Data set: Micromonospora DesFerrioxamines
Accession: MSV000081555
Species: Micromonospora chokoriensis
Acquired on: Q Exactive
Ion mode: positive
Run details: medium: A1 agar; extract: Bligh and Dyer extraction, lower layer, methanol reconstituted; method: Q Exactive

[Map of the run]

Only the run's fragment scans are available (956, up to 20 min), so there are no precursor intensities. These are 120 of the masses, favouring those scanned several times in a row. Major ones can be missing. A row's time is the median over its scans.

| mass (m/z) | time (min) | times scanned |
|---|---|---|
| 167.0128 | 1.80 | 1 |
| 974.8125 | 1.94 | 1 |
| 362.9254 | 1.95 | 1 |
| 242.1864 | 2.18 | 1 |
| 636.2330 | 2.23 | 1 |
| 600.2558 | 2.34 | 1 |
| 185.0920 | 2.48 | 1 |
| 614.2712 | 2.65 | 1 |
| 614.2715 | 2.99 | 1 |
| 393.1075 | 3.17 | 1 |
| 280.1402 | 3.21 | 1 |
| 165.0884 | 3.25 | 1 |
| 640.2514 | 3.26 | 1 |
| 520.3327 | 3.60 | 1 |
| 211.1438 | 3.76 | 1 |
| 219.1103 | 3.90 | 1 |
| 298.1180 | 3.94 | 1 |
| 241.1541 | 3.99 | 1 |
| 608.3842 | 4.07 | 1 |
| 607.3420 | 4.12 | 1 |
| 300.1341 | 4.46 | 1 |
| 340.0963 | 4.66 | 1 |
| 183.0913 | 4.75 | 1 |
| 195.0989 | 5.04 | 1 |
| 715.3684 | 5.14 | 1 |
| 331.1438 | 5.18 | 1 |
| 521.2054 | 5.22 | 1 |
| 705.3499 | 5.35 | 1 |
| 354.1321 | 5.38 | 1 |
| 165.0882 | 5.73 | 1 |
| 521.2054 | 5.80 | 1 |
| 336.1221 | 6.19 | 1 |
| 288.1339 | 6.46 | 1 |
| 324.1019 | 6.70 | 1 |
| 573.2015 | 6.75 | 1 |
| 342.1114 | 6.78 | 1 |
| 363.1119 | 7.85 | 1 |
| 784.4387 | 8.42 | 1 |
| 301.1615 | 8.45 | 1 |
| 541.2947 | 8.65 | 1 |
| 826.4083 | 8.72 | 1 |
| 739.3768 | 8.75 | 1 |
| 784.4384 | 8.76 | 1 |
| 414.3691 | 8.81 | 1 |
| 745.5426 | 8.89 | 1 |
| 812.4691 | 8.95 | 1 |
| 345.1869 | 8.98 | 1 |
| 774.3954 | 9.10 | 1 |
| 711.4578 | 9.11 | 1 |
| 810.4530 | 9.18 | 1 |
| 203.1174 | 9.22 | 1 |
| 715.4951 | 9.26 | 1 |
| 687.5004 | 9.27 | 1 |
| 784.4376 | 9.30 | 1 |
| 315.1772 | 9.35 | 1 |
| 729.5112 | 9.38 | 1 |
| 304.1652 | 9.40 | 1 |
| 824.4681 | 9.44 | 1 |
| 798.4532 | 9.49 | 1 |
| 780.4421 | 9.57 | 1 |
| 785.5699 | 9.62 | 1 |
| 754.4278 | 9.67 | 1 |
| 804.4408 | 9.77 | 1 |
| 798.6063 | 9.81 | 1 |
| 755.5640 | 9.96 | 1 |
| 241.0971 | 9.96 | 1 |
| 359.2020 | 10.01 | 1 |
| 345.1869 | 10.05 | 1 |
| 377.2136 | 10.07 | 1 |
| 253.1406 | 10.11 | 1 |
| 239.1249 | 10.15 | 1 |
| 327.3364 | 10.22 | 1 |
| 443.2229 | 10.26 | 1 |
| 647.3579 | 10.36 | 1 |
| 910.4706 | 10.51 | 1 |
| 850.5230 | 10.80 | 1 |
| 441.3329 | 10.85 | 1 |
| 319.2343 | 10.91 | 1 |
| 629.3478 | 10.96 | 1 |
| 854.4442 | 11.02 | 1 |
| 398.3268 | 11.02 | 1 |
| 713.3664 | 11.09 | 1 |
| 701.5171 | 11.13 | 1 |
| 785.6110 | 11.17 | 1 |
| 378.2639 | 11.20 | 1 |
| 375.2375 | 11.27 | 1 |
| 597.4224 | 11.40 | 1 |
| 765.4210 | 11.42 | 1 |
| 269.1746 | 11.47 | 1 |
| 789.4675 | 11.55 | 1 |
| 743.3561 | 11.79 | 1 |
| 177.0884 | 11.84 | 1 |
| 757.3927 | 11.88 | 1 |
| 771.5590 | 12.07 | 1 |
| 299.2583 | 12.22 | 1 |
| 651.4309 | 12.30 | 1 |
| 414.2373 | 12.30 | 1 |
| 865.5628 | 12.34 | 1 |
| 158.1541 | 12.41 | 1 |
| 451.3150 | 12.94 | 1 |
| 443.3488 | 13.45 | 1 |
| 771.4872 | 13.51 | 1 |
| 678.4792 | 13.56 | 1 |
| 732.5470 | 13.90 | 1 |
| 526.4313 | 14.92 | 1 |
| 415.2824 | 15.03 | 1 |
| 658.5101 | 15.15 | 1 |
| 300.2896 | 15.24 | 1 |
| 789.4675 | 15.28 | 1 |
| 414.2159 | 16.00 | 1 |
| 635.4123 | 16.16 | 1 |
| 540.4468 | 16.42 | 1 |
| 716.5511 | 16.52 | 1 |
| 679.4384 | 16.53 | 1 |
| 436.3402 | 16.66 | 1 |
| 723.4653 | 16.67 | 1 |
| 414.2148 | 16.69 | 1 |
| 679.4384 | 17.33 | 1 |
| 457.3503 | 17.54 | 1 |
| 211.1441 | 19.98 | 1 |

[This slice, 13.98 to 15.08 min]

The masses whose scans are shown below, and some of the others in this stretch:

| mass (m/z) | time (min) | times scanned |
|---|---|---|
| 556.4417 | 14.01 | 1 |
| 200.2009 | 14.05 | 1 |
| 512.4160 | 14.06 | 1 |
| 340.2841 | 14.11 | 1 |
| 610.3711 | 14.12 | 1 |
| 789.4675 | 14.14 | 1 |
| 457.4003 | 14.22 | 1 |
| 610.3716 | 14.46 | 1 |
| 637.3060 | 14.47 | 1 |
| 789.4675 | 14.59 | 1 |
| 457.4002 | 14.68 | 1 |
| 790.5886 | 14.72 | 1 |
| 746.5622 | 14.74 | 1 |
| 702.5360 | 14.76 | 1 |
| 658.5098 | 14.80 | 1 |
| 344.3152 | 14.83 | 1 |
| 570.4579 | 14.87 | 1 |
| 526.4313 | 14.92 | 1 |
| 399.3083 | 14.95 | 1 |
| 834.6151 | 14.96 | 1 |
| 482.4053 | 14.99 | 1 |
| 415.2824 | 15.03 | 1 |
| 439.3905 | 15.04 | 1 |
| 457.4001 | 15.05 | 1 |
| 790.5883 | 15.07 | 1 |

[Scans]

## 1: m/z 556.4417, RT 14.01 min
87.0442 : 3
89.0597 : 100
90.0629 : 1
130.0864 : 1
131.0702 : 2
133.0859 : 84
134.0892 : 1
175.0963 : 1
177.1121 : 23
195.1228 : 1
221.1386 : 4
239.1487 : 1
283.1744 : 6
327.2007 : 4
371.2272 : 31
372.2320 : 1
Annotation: [M+NH4]+ of C28H58O9; probably Octaethylene glycol monododecyl ether, CCCCCCCCCCCCOCCOCCOCCOCCOCCOCCOCCOCCO or a near isomer. (p = 0.75). Class: Organooxygen compounds.
Peak assignments:
  371.2272 = C16H35O9+ (loss of C12H27N)
  283.1744 = C12H27O7+
  221.1386 = C10H21O5+
  177.1121 = C8H17O4+
  133.0859 = C6H13O3+
  89.0597 = C4H9O2+

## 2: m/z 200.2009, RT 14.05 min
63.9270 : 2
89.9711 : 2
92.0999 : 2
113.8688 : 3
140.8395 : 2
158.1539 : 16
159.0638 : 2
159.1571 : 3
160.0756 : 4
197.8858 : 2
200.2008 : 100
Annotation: Ion C12H26NO+, likely [M+H]+ of C12H25NO; structure open.

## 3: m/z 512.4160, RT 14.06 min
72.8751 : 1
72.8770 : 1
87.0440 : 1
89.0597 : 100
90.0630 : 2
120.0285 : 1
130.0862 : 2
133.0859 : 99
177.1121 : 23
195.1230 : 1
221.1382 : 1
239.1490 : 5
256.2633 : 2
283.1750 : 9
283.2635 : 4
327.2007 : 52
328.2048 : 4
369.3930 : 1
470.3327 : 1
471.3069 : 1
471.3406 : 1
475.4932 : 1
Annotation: Ion C26H58NO8+, likely [M+NH4]+ of C26H54O8; structure open. (p = 0.95). Class: Organooxygen compounds.
Peak assignments:
  327.2007 = C14H31O8+ (loss of C12H27N)
  283.1750 = C12H27O7+
  239.1490 = C10H23O6+
  177.1121 = C8H17O4+
  133.0859 = C6H13O3+
  89.0597 = C4H9O2+

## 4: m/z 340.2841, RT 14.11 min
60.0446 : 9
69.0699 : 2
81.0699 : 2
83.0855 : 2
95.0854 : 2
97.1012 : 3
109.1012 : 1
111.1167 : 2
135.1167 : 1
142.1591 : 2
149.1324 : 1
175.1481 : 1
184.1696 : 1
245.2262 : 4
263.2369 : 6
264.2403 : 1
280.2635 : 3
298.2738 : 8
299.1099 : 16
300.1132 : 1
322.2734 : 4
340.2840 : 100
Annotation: Best ion formula, uncertain: C20H38NO3+. (p = 0.53).
Peak assignments:
  340.2840 = precursor
  322.2734 = C20H36NO2+ (loss of H2O)
  298.2738 = C18H36NO2+ (loss of C2H2O)
  280.2635 = C18H34NO+ (loss of C2H4O2)
  263.2369 = C18H31O+ (loss of C2H7NO2)
  245.2262 = C18H29+
  184.1696 = C11H22NO+ (loss of C9H16O2)
  175.1481 = C13H19+
  149.1324 = C11H17+ (loss of C9H21NO3)
  142.1591 = C9H20N+ (loss of C11H18O3)
  135.1167 = C10H15+
  111.1167 = C8H15+
  109.1012 = C8H13+
  97.1012 = C7H13+
  95.0854 = C7H11+
  83.0855 = C6H11+
  81.0699 = C6H9+
  69.0699 = C5H9+
  60.0446 = C2H6NO+

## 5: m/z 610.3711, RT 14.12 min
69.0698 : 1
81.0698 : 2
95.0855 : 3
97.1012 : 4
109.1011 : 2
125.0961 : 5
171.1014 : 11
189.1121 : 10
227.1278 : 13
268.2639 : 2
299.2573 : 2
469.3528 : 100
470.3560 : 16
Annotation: Mass differences fit C2H8NO4P to 469.3528. Fragments with one fitting formula: 171.1014 C9H15O3+. Ranked ion formulas (unconfirmed): C34H53NNaO7+ 0.18; C36H52NO7+ 0.09. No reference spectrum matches.

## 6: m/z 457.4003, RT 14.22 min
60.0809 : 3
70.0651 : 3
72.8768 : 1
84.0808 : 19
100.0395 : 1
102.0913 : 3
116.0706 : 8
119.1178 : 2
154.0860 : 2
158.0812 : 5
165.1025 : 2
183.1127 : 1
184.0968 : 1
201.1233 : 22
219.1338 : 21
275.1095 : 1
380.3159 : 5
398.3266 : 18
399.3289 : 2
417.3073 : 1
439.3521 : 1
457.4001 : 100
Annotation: Mass differences fit C3H9N to 398.3266. Fragments with one fitting formula: 165.1025 C9H13N2O+, 158.0812 C7H12NO3+, 154.0860 C8H12NO2+, 119.1178 C5H15N2O+, 116.0706 C5H10NO2+, 102.0913 C5H12NO+, 100.0395 C4H6NO2+, 84.0808 C5H10N+, 70.0651 C4H8N+, 60.0809 C3H10N+. Possible markers: 84.0808 (lysine or pipecolate immonium). Ranked ion formulas (unconfirmed): C26H53N2O4+ 0.35. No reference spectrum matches.

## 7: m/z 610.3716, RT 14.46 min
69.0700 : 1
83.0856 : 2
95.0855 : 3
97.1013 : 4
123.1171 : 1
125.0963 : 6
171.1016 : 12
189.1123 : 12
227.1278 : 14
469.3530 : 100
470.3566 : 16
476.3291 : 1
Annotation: Mass differences fit C2H8NO4P to 469.3530. Fragments with one fitting formula: 171.1016 C9H15O3+, 125.0963 C8H13O+. Ranked ion formulas (unconfirmed): C34H53NNaO7+ 0.25. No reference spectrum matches.

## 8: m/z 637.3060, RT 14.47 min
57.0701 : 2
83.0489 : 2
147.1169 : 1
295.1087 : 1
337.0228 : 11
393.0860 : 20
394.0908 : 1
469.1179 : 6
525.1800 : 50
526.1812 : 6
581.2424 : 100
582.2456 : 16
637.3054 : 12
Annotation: Best ion formula, uncertain: C33H51O8P2+. (p = 0.58).
Peak assignments:
  637.3054 = precursor
  581.2424 = C29H43O8P2+ (loss of C4H8)
  525.1800 = C25H35O8P2+ (loss of C8H16)
  469.1179 = C21H27O8P2+ (loss of C12H24)
  393.0860 = C15H23O8P2+
  337.0228 = C11H15O8P2+
Possible structures for C33H50O8P2 [M+H]+ (probability):
  CC(C)(C)c1ccc(OP2(=O)OCC3(CO2)COP(=O)(Oc2ccc(C(C)(C)C)cc2C(C)(C)C)OC3)c(C(C)(C)C)c1: 0.47
  other: 0.53

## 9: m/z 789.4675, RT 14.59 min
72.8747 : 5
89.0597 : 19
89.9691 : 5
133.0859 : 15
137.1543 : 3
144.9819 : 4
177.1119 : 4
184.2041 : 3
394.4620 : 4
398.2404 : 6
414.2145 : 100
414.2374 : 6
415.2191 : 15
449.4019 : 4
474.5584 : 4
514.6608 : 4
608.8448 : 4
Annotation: Fragments with one fitting formula: 133.0859 C6H13O3+, 89.0597 C4H9O2+. Possible markers: 89.0597 (polyethylene glycol unit). No confident formula. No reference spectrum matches.

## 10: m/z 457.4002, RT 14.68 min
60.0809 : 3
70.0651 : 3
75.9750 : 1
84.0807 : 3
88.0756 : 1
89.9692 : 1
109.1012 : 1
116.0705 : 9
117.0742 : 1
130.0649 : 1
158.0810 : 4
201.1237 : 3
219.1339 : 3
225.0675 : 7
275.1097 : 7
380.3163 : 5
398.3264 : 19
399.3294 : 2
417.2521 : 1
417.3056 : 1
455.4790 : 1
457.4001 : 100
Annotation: Mass differences fit C3H9N to 398.3264. Fragments with one fitting formula: 158.0810 C7H12NO3+, 130.0649 C9H8N+, 116.0705 C5H10NO2+, 84.0807 C5H10N+, 70.0651 C4H8N+, 60.0809 C3H10N+. Possible markers: 70.0651 (proline immonium). No confident formula. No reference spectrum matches.

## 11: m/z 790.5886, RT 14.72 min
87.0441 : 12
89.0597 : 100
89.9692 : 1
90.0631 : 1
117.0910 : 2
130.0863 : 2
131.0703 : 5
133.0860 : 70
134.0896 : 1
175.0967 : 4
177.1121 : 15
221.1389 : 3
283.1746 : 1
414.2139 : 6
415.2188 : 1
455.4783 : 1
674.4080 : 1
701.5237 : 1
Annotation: Ion C39H84NO14+, likely [M+NH4]+ of C39H80O14; structure open. (p = 0.75). Class: Organooxygen compounds.
Peak assignments:
  177.1121 = C8H17O4+
  133.0860 = C6H13O3+
  131.0703 = C6H11O3+
  89.0597 = C4H9O2+
  87.0441 = C4H7O2+

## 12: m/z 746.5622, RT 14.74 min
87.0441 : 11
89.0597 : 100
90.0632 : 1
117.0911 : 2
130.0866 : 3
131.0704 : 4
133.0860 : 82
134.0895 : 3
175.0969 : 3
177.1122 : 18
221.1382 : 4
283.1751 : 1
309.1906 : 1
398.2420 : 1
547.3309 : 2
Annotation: Best ion formula, uncertain: C37H80NO13+. (p = 0.66). Class: Organooxygen compounds.
Peak assignments:
  177.1122 = C8H17O4+
  133.0860 = C6H13O3+
  131.0704 = C6H11O3+
  89.0597 = C4H9O2+
  87.0441 = C4H7O2+
Possible structures for C37H76O13 [M+NH4]+ (probability):
  CCCCCCCCCCCCCOCCOCCOCCOCCOCCOCCOCCOCCOCCOCCOCCOCCO: 0.16
  CCCCCCCCCCCC(C)OCCOCCOCCOCCOCCOCCOCCOCCOCCOCCOCCOCCO (in silico): 0.06
  other: 0.78

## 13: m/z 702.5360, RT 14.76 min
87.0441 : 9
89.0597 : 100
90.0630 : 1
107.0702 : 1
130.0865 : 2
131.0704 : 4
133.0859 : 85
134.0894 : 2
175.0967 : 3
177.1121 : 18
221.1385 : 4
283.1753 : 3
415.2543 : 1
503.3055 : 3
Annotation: Best ion formula, uncertain: C35H76NO12+. (p = 0.58).
Peak assignments:
  177.1121 = C8H17O4+
  133.0859 = C6H13O3+
  89.0597 = C4H9O2+
  87.0441 = C4H7O2+
Possible structures for C35H72O12 [M+NH4]+ (probability):
  CCCCCCCCCCCCCOCCOCCOCCOCCOCCOCCOCCOCCOCCOCCOCCO: 0.41
  other: 0.59

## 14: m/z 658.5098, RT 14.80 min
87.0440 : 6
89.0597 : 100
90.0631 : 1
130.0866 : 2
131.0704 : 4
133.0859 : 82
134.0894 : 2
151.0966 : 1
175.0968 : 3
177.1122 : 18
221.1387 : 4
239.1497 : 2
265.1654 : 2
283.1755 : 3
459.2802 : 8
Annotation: Ion C33H72NO11+, likely [M+NH4]+ of C33H68O11; structure open. (p = 0.78). Class: Organooxygen compounds.
Peak assignments:
  459.2802 = C20H43O11+ (loss of C13H29N)
  177.1122 = C8H17O4+
  133.0859 = C6H13O3+
  89.0597 = C4H9O2+
  87.0440 = C4H7O2+
Possible structures for C33H68O11 [M+NH4]+ (probability):
  C13-Alcohol-10-ethoxylate, CCCCCCCCCCCCCOCCOCCOCCOCCOCCOCCOCCOCCOCCOCCO: 0.23
  CCCCCCCCCCCC(C)OCCOCCOCCOCCOCCOCCOCCOCCOCCOCCO: 0.20
  CC(C)CCCCCCCCCCOCCOCCOCCOCCOCCOCCOCCOCCOCCOCCO: 0.05
  other: 0.52

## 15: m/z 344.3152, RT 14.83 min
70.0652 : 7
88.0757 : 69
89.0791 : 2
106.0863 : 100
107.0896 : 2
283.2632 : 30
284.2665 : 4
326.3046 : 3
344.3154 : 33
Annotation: [M+H]+ of C20H41NO3; probably N,N-bis(2-hydroxyethyl)hexadecanamide, CCCCCCCCCCCCCCCC(=O)N(CCO)CCO or a near isomer. (p = 0.78). Class: Fatty Acyls.
Peak assignments:
  344.3154 = precursor
  283.2632 = C18H35O2+ (loss of C2H7NO)
  106.0863 = C4H12NO2+
  88.0757 = C4H10NO+
  70.0652 = C4H8N+

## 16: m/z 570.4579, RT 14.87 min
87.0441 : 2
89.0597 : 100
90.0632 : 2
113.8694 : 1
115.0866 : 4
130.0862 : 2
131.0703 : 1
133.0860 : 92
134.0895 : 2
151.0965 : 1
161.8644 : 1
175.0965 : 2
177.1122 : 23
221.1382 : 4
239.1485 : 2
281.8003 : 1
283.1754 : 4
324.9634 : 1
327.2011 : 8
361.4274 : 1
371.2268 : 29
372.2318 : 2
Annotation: Ion C29H64NO9+, likely [M+NH4]+ of C29H60O9; structure open. (p = 0.96). Class: Organooxygen compounds.
Peak assignments:
  371.2268 = C16H35O9+ (loss of C13H29N)
  327.2011 = C14H31O8+
  283.1754 = C12H27O7+
  177.1122 = C8H17O4+
  133.0860 = C6H13O3+
  89.0597 = C4H9O2+
Possible structures for C29H60O9 [M+NH4]+ (probability):
  CCCCCCCCCCCC(C)OCCOCCOCCOCCOCCOCCOCCOCCO: 0.26
  CCCCCCCCCCCCCOCCOCCOCCOCCOCCOCCOCCOCCO: 0.14
  CCCCCCCCCCC(CC)OCCOCCOCCOCCOCCOCCOCCOCCO (in silico): 0.04
  CCCCCCC(CCCCCC)OCCOCCOCCOCCOCCOCCOCCOCCO (in silico): 0.03
  other: 0.53

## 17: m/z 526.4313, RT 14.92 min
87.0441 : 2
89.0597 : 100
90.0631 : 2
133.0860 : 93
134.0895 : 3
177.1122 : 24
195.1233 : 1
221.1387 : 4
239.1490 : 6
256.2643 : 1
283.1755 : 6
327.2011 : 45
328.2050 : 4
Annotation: Ion C27H60NO8+, likely [M+NH4]+ of C27H56O8; structure open. (p = 0.99).
Peak assignments:
  327.2011 = C14H31O8+ (loss of C13H29N)
  283.1755 = C12H27O7+
  239.1490 = C10H23O6+
Possible structures for C27H56O8 [M+NH4]+ (probability):
  CCCCCCCCCCCCCOCCOCCOCCOCCOCCOCCOCCO: 0.19
  CCCCCCCCCCCC(C)OCCOCCOCCOCCOCCOCCOCCO (in silico): 0.10
  other: 0.71

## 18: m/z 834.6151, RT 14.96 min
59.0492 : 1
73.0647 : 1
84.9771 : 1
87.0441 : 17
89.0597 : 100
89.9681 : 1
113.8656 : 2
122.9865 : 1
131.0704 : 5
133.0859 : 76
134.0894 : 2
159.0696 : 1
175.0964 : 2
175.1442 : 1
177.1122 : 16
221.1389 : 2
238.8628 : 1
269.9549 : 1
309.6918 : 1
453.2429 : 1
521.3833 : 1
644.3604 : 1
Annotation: Tentatively CCCCCCCCCCCCCOCCOCCOCCOCCOCCOCCOCCOCCOCCOCCOCCOCCOCCOCCO or a related isomer (C41H84O15, [M+NH4]+). (p = 0.67).
Peak assignments:
  177.1122 = C8H17O4+
  133.0859 = C6H13O3+
  131.0704 = C6H11O3+
  89.0597 = C4H9O2+
  87.0441 = C4H7O2+

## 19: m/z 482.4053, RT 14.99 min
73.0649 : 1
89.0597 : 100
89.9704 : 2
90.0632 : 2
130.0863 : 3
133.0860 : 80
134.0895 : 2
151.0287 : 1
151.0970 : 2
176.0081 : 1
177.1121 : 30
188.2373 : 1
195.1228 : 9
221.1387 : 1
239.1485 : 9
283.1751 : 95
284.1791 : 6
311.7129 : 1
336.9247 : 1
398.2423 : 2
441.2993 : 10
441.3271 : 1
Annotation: Ion C25H56NO7+, likely [M+NH4]+ of C25H52O7; structure open. (p = 0.88). Class: Organooxygen compounds.
Peak assignments:
  283.1751 = C12H27O7+ (loss of C13H29N)
  239.1485 = C10H23O6+
  195.1228 = C8H19O5+
Possible structures for C25H52O7 [M+NH4]+ (probability):
  CCCCCCCCCCCCCOCCOCCOCCOCCOCCOCCO: 0.27
  CCCCCCCCCCCC(C)OCCOCCOCCOCCOCCOCCO (in silico): 0.08
  other: 0.65

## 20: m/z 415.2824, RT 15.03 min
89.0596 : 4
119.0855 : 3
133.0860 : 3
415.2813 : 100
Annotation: The ion is C24H40NaO4+. (p = 0.99).
Peak assignments:
  415.2813 = precursor
  119.0855 = C9H11+
Possible structures for C24H40O4 [M+Na]+ (probability):
  ChenoDeoxyCholic acid, CC(CCC(=O)O)C1CCC2C3C(O)CC4CC(O)CCC4(C)C3CCC12C: 0.30
  other: 0.70

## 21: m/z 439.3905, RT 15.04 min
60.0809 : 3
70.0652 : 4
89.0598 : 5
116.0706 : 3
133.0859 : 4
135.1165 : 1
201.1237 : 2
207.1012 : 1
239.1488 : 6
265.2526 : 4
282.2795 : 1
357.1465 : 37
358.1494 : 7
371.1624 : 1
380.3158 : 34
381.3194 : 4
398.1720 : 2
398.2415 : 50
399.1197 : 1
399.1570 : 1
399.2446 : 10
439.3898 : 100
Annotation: Fragments with one fitting formula: 133.0859 C6H13O3+, 116.0706 C5H10NO2+, 89.0598 C4H9O2+, 70.0652 C4H8N+, 60.0809 C3H10N+. No confident formula. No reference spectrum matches.

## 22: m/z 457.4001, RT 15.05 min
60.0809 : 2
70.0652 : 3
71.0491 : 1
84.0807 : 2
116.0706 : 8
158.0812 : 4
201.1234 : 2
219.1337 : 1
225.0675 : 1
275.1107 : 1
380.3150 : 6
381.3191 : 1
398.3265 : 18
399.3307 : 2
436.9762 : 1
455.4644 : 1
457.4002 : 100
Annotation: Mass differences fit C3H9N to 398.3265. Ranked ion formulas (unconfirmed): C26H53N2O4+ 0.59. Top candidate: [M+H]+ of C26H52N2O4. Under C26H53N2O4+: fragment formulas: 398.3265 C23H44NO4+, 380.3150 C23H42NO3+, 201.1234 C9H17N2O3+, 158.0812 C7H12NO3+, 116.0706 C5H10NO2+, 84.0807 C5H10N+, 71.0491 C4H7O+, 70.0652 C4H8N+, 60.0809 C3H10N+. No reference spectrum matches.

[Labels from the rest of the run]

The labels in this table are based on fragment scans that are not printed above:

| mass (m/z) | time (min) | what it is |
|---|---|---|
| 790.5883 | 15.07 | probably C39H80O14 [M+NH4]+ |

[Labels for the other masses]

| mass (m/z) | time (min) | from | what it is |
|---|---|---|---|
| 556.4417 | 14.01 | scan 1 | likely Octaethylene glycol monododecyl ether or an isomer, C28H58O9 [M+NH4]+, usually a lab contaminant |
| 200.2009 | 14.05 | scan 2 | probably C12H25NO [M+H]+ |
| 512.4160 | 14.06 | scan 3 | probably C26H54O8 [M+NH4]+, in a PEG-type series, so probably a contaminant |
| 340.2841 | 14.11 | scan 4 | tentatively C20H38NO3+ |
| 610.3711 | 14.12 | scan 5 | unassigned |
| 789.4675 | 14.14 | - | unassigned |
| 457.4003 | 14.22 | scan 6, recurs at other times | unassigned (perhaps background, or a peak's tail) |
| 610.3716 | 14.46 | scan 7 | unassigned |
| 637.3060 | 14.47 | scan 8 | tentatively C33H51O8P2+ |
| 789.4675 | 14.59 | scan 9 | unassigned |
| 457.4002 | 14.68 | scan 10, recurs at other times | unassigned (perhaps background, or a peak's tail) |
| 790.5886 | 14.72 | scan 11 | probably C39H80O14 [M+NH4]+ |
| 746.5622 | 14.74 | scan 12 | tentatively C37H80NO13+ |
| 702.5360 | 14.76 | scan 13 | tentatively C35H76NO12+ |
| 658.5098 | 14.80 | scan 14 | probably C33H68O11 [M+NH4]+ |
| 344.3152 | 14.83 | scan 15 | likely N,N-bis(2-hydroxyethyl)hexadecanamide or an isomer, C20H41NO3 [M+H]+, usually a lab contaminant |
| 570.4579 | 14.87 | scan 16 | probably C29H60O9 [M+NH4]+ |
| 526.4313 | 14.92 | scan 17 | probably C27H56O8 [M+NH4]+ |
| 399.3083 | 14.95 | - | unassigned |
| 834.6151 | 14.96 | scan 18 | tentatively CCCCCCCCCCCCCOCCOCCOCCOCCOCCOCCOCCOCCOCCOCCOCCOCCOCCOCCO or an isomer, C41H84O15 [M+NH4]+, usually a lab contaminant |
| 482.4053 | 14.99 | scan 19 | probably C25H52O7 [M+NH4]+ |
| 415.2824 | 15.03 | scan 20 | C24H40NaO4+ |
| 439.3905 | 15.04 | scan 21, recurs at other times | unassigned (perhaps background, or a peak's tail) |
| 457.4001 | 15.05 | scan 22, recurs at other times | unassigned (perhaps background, or a peak's tail) |